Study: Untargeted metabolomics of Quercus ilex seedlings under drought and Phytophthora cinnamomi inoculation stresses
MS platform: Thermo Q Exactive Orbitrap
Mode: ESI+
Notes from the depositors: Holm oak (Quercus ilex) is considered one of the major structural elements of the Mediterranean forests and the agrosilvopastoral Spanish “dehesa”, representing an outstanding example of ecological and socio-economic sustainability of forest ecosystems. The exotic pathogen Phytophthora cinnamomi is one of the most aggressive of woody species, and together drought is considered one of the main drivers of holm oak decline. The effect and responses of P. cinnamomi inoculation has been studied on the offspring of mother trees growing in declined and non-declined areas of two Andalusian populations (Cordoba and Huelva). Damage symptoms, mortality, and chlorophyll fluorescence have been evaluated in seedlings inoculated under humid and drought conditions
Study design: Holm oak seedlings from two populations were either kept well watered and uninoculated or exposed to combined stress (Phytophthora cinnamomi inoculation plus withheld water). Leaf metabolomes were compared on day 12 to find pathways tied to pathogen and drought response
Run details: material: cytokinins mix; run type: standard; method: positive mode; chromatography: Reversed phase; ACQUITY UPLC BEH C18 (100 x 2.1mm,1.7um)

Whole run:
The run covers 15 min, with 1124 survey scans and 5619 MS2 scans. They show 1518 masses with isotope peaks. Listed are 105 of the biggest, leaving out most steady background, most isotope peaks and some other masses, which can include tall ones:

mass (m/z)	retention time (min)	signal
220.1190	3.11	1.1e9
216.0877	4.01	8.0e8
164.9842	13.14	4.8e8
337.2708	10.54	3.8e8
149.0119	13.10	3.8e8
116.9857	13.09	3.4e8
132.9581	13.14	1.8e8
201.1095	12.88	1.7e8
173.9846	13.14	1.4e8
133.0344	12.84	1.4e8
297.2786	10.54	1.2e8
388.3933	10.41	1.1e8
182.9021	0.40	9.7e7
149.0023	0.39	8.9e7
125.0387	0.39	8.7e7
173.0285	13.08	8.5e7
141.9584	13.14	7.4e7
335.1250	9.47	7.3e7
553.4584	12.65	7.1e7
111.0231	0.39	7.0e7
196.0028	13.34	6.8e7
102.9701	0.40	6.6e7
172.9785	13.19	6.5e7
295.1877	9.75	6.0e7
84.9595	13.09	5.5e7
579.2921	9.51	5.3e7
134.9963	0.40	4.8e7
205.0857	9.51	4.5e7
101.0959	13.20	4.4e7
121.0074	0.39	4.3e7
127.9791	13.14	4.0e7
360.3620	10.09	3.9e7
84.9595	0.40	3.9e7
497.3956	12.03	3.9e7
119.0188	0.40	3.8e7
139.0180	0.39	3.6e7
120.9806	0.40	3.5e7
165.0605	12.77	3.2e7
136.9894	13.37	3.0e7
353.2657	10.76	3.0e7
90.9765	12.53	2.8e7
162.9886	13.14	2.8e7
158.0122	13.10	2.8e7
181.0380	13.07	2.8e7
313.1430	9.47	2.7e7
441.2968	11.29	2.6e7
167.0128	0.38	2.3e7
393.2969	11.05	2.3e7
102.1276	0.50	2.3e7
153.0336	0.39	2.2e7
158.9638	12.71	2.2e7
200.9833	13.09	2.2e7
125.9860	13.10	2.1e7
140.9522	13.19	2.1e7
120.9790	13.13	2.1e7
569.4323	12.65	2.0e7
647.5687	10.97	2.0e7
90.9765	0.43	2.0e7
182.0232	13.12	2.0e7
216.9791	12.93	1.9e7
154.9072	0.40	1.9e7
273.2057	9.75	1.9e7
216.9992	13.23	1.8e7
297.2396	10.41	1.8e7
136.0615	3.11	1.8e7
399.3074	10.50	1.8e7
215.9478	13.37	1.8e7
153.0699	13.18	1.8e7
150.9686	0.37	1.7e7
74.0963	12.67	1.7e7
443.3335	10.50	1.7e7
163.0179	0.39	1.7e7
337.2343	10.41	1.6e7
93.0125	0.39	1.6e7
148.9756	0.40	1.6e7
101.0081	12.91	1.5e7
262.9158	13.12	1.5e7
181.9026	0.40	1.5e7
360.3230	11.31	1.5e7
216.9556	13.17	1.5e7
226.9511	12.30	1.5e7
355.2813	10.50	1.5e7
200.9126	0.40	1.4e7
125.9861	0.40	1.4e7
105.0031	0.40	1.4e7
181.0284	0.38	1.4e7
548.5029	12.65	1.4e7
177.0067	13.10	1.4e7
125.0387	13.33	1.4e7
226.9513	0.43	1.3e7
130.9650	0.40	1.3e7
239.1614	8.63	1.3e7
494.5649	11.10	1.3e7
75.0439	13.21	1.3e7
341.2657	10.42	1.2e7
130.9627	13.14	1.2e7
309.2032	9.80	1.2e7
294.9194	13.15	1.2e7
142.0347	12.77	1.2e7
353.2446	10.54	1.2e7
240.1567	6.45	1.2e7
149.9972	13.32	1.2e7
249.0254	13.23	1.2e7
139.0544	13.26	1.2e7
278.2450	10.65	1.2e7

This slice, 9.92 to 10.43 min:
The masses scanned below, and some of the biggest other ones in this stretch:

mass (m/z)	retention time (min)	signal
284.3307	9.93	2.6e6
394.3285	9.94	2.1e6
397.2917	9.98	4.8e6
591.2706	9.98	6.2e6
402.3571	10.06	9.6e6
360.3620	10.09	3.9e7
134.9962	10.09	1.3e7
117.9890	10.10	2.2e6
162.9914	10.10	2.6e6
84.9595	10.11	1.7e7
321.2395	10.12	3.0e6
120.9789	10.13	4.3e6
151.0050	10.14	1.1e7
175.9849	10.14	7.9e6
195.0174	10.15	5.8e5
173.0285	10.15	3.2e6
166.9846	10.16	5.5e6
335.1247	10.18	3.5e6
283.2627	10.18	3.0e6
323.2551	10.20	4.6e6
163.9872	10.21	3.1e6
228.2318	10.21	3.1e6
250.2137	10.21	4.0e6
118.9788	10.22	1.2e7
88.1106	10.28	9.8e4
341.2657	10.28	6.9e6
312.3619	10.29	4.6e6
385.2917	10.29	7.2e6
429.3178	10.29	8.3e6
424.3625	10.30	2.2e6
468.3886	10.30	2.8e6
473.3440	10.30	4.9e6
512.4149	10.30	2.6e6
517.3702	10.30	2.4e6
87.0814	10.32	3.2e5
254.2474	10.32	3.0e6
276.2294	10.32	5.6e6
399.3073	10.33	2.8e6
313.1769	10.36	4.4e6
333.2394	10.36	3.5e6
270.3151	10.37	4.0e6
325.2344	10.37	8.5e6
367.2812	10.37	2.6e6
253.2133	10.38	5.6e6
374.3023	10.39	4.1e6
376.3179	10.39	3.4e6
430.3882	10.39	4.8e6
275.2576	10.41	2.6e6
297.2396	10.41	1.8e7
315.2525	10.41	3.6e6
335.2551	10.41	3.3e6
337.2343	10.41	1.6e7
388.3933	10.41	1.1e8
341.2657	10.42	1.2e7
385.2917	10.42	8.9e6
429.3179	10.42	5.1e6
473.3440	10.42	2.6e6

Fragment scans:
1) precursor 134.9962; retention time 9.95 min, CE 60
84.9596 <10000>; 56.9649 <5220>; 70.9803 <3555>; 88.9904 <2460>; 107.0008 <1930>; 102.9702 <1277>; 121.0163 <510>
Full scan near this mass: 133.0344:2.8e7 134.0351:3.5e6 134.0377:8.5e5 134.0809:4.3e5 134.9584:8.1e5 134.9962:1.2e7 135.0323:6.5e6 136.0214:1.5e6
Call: Likely calcium adduct ion: CaC2H7O4+.

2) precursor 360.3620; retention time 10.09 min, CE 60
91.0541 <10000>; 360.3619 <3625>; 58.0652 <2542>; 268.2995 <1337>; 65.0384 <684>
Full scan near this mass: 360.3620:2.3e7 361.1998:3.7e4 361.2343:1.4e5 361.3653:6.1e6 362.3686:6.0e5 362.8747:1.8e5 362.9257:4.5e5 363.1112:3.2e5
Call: [M]+ of C25H46N: Cetalkonium, CCCCCCCCCCCCCCCC[N+](C)(C)Cc1ccccc1, or an isomer much like it. Class: Benzene and substituted derivatives.

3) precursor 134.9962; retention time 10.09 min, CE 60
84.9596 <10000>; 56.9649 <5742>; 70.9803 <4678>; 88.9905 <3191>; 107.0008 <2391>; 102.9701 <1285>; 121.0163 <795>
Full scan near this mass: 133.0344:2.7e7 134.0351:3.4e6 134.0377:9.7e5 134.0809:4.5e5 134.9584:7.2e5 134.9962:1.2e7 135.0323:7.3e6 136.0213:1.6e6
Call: Likely calcium adduct ion: CaC2H7O4+.

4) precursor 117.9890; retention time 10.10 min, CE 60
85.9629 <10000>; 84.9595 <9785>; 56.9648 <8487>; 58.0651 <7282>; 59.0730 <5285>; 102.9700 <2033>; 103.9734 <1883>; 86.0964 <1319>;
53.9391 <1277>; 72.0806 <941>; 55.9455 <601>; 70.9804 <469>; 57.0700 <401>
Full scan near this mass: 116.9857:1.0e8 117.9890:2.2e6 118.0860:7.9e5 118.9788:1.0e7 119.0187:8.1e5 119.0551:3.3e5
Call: Reads as inorganic or metal-containing ion.

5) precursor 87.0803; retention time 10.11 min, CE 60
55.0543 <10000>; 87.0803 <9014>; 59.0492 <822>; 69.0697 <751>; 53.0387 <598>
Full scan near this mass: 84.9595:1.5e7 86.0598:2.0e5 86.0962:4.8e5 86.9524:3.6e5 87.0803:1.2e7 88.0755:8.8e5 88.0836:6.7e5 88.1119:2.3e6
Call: Likely formula C5H10O ([M+H]+, ion C5H11O+). Class: Organooxygen compounds.
Ranked candidates for C5H10O [M+H]+:
- 6% Pentanal, CCCCC=O
- 5% 2-Pentanone, CCCC(C)=O
- 5% Isovaleraldehyde, CC(C)CC=O
- 84% not listed

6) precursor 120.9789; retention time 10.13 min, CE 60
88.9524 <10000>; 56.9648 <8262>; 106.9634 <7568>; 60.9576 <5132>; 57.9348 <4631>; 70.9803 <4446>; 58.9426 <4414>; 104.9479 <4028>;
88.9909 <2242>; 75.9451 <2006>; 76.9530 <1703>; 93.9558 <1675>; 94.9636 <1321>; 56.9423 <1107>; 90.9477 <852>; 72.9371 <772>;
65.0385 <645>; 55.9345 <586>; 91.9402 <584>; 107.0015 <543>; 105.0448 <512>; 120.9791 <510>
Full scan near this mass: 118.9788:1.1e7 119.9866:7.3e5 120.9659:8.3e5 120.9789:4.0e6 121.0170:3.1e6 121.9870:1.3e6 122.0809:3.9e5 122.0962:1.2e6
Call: Reads as inorganic or metal-containing ion. The spectrum may be mixed.

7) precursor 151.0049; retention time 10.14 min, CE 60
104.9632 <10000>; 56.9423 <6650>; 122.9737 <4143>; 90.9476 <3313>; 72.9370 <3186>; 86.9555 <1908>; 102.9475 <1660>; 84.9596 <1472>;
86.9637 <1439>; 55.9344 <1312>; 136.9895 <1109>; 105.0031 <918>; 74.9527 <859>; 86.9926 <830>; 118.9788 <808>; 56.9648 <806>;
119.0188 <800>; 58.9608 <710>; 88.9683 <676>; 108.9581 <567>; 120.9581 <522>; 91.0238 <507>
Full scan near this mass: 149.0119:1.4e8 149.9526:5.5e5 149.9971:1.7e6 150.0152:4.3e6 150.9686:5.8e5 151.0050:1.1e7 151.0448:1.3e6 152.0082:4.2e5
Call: Reads as inorganic or metal-containing ion.

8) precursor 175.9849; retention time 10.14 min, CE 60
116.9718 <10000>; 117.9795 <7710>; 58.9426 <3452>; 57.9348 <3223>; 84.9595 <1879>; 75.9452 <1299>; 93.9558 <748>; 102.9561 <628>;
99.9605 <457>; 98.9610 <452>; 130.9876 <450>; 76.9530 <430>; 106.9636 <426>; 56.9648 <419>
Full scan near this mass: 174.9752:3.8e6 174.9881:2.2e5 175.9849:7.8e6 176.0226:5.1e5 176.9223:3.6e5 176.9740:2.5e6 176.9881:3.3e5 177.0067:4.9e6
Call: Reads as inorganic or metal-containing ion.

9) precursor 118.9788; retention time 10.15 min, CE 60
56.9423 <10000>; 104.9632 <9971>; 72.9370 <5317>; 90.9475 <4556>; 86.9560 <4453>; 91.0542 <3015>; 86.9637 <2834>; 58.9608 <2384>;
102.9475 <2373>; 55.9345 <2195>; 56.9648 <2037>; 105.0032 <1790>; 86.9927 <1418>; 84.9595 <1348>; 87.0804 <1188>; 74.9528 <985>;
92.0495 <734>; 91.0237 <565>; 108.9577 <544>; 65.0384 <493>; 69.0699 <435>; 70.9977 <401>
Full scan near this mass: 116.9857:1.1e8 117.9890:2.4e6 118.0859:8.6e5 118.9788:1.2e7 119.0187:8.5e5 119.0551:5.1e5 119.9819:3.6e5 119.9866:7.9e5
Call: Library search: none. No formula scored well. Losses from the precursor: C2H4 to 90.9475, C2H6O to 72.9370.

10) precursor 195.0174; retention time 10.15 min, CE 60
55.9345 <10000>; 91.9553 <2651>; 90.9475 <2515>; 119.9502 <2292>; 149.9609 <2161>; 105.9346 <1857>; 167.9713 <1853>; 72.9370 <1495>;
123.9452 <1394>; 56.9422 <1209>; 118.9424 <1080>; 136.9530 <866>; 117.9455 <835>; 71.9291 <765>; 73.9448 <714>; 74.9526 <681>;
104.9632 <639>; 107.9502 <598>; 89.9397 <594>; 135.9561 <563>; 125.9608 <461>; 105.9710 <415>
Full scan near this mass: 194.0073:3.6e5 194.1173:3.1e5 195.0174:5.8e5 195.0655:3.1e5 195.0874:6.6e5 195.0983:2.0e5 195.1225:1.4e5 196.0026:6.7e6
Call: Reads as inorganic or metal-containing ion. The spectrum may be mixed.

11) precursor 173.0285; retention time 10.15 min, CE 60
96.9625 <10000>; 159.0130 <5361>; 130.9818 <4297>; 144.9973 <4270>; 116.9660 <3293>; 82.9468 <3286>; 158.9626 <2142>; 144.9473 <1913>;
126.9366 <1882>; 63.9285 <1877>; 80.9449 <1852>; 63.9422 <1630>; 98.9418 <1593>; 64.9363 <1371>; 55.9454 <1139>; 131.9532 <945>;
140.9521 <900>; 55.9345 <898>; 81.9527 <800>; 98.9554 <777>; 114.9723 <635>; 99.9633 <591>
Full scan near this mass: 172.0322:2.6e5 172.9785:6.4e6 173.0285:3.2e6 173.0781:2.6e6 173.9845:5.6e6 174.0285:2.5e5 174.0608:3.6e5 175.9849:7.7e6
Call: Reads as inorganic or metal-containing ion. The spectrum may be mixed.

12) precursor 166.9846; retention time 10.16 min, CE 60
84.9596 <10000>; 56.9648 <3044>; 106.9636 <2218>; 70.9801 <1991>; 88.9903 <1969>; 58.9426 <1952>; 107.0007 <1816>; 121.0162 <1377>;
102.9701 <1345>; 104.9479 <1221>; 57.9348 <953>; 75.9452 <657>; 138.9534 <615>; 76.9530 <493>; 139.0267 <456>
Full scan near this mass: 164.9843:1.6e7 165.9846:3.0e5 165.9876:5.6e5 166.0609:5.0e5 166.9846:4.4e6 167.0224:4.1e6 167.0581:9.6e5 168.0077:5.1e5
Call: Reads as inorganic or metal-containing ion. The spectrum may be mixed.

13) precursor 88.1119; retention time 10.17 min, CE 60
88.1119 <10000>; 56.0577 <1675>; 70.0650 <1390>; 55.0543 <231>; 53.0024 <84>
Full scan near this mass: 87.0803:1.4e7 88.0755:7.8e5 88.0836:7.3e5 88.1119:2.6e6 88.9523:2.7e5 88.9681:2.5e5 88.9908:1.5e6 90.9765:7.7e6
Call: Ion formula probably C5H14N+.

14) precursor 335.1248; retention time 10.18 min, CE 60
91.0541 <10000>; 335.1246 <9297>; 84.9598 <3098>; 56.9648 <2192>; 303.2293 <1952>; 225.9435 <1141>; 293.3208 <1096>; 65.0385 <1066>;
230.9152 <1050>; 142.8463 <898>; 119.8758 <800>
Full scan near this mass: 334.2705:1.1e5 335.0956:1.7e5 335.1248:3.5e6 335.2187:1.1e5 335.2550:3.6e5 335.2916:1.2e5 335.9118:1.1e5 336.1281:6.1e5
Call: [M+Na]+ of C19H20O4; probably Benzyl butyl phthalate, CCCCOC(=O)c1ccccc1C(=O)OCc1ccccc1 or a near isomer.

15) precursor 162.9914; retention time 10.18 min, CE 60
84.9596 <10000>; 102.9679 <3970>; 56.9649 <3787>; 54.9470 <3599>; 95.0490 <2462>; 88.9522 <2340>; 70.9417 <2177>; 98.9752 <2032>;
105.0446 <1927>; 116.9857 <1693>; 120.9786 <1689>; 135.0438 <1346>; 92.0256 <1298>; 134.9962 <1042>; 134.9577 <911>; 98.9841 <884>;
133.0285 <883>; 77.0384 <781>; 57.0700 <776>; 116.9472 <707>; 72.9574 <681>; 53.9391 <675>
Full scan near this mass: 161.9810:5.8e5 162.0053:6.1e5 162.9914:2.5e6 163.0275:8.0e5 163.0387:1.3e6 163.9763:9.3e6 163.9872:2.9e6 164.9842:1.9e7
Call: Reads as inorganic or metal-containing ion. The spectrum may be mixed.

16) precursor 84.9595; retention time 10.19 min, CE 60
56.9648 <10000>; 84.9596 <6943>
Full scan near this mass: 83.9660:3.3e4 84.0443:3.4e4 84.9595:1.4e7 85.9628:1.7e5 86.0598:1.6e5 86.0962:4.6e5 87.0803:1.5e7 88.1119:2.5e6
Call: Reads as inorganic or metal-containing ion.

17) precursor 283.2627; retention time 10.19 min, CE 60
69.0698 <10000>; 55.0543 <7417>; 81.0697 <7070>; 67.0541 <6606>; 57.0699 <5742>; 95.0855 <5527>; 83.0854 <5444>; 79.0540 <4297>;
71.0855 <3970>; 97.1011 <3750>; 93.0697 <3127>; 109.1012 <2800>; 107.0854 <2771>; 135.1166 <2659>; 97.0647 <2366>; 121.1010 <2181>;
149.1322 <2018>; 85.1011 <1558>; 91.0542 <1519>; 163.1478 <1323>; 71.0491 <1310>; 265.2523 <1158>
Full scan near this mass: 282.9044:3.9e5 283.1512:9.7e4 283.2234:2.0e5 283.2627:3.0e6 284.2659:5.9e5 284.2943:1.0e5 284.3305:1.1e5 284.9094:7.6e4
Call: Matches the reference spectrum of FA 18:1: C18H34O2, ion [M+H]+.

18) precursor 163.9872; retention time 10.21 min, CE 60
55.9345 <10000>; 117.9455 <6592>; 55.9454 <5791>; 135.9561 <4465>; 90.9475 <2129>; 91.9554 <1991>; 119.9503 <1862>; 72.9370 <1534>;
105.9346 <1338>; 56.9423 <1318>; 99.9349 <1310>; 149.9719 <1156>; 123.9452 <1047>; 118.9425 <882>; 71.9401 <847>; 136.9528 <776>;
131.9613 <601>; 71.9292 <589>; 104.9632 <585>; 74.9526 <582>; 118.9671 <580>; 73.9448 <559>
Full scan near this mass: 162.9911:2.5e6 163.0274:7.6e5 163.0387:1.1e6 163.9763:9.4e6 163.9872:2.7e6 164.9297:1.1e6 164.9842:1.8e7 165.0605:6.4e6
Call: Reads as inorganic or metal-containing ion. A better scan would help confirm this. The spectrum may be mixed.

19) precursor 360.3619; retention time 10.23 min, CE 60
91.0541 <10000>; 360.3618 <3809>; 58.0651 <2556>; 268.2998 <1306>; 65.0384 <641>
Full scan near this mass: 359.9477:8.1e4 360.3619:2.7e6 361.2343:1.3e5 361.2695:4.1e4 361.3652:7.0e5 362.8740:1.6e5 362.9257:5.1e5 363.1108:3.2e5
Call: [M]+ of Cetalkonium (C25H46N); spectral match. CCCCCCCCCCCCCCCC[N+](C)(C)Cc1ccccc1 Chain isomers are possible.

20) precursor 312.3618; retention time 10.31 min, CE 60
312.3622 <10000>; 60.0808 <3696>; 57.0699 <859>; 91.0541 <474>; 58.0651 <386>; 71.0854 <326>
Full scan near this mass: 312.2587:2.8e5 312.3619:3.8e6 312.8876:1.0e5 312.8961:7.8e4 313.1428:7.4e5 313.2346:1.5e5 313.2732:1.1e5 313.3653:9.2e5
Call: Composition C21H46N+; not identified further. Class: Organonitrogen compounds.

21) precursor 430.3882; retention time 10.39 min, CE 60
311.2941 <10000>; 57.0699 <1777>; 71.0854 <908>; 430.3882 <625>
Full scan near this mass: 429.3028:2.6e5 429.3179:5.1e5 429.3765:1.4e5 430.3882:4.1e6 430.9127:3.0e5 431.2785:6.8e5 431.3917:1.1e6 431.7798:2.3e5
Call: Composition C25H52NO4+; not identified further. Class: Fatty Acyls.

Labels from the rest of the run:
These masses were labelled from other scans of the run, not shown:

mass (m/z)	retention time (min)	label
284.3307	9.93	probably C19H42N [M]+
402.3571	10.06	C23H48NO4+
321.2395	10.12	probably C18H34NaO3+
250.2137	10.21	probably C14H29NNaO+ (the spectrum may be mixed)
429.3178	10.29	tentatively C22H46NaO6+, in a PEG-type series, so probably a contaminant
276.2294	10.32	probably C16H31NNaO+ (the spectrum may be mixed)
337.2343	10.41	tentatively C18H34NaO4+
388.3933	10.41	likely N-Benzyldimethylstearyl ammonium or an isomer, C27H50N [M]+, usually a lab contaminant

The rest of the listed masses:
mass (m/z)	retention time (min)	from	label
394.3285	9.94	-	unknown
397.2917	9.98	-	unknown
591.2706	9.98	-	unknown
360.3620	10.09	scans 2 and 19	Cetalkonium or an isomer, C25H46N [M]+, usually a lab contaminant
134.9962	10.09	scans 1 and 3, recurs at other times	probably a calcium adduct ion (perhaps background, or a peak's tail)
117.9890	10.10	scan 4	probably an inorganic or metal-containing ion
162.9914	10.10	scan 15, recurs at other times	probably an inorganic or metal-containing ion (perhaps background, or a peak's tail)
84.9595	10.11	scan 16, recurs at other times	probably an inorganic or metal-containing ion (perhaps background, or a peak's tail)
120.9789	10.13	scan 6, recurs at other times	probably an inorganic or metal-containing ion (perhaps background, or a peak's tail)
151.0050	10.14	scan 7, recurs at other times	probably an inorganic or metal-containing ion (perhaps background, or a peak's tail)
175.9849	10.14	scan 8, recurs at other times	probably an inorganic or metal-containing ion (perhaps background, or a peak's tail)
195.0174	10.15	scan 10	probably an inorganic or metal-containing ion
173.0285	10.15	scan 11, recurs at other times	probably an inorganic or metal-containing ion (perhaps background, or a peak's tail)
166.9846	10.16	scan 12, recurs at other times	probably an inorganic or metal-containing ion (perhaps background, or a peak's tail)
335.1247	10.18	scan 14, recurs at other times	likely Benzyl butyl phthalate or an isomer, C19H20O4 [M+Na]+, usually a lab contaminant (perhaps background, or a peak's tail)
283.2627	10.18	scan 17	putatively FA 18:1, C18H34O2 [M+H]+
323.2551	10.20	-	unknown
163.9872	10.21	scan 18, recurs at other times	probably an inorganic or metal-containing ion (perhaps background, or a peak's tail)
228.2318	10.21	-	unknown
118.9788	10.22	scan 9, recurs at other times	unknown (perhaps background, or a peak's tail)
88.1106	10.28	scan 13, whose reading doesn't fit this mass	unknown
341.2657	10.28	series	likely a PEG-type polymer or detergent, in a series 44.026 Da apart in neutral mass
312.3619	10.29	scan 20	C21H46N+
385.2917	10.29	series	likely a PEG-type polymer or detergent, in a series 44.026 Da apart in neutral mass
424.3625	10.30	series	likely a PEG-type polymer or detergent, in a series 44.026 Da apart in neutral mass
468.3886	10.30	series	likely a PEG-type polymer or detergent, in a series 44.026 Da apart in neutral mass
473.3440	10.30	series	likely a PEG-type polymer or detergent, in a series 44.026 Da apart in neutral mass
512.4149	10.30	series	likely a PEG-type polymer or detergent, in a series 44.026 Da apart in neutral mass
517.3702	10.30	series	likely a PEG-type polymer or detergent, in a series 44.026 Da apart in neutral mass
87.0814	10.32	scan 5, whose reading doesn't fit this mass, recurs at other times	unknown (perhaps background, or a peak's tail)
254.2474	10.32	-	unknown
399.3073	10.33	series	likely a PEG-type polymer or detergent, in a series 44.026 Da apart in neutral mass
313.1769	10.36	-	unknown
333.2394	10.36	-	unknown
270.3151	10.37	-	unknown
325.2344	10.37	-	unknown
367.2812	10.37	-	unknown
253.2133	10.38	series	likely a PEG-type polymer or detergent, in a series 44.026 Da apart in neutral mass
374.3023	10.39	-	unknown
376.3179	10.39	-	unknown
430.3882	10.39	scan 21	C25H52NO4+
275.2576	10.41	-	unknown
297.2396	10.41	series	likely a PEG-type polymer or detergent, in a series 44.026 Da apart in neutral mass
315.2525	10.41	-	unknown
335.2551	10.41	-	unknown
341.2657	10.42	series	likely a PEG-type polymer or detergent, in a series 44.026 Da apart in neutral mass
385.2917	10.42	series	likely a PEG-type polymer or detergent, in a series 44.026 Da apart in neutral mass
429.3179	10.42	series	likely a PEG-type polymer or detergent, in a series 44.026 Da apart in neutral mass
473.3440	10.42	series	likely a PEG-type polymer or detergent, in a series 44.026 Da apart in neutral mass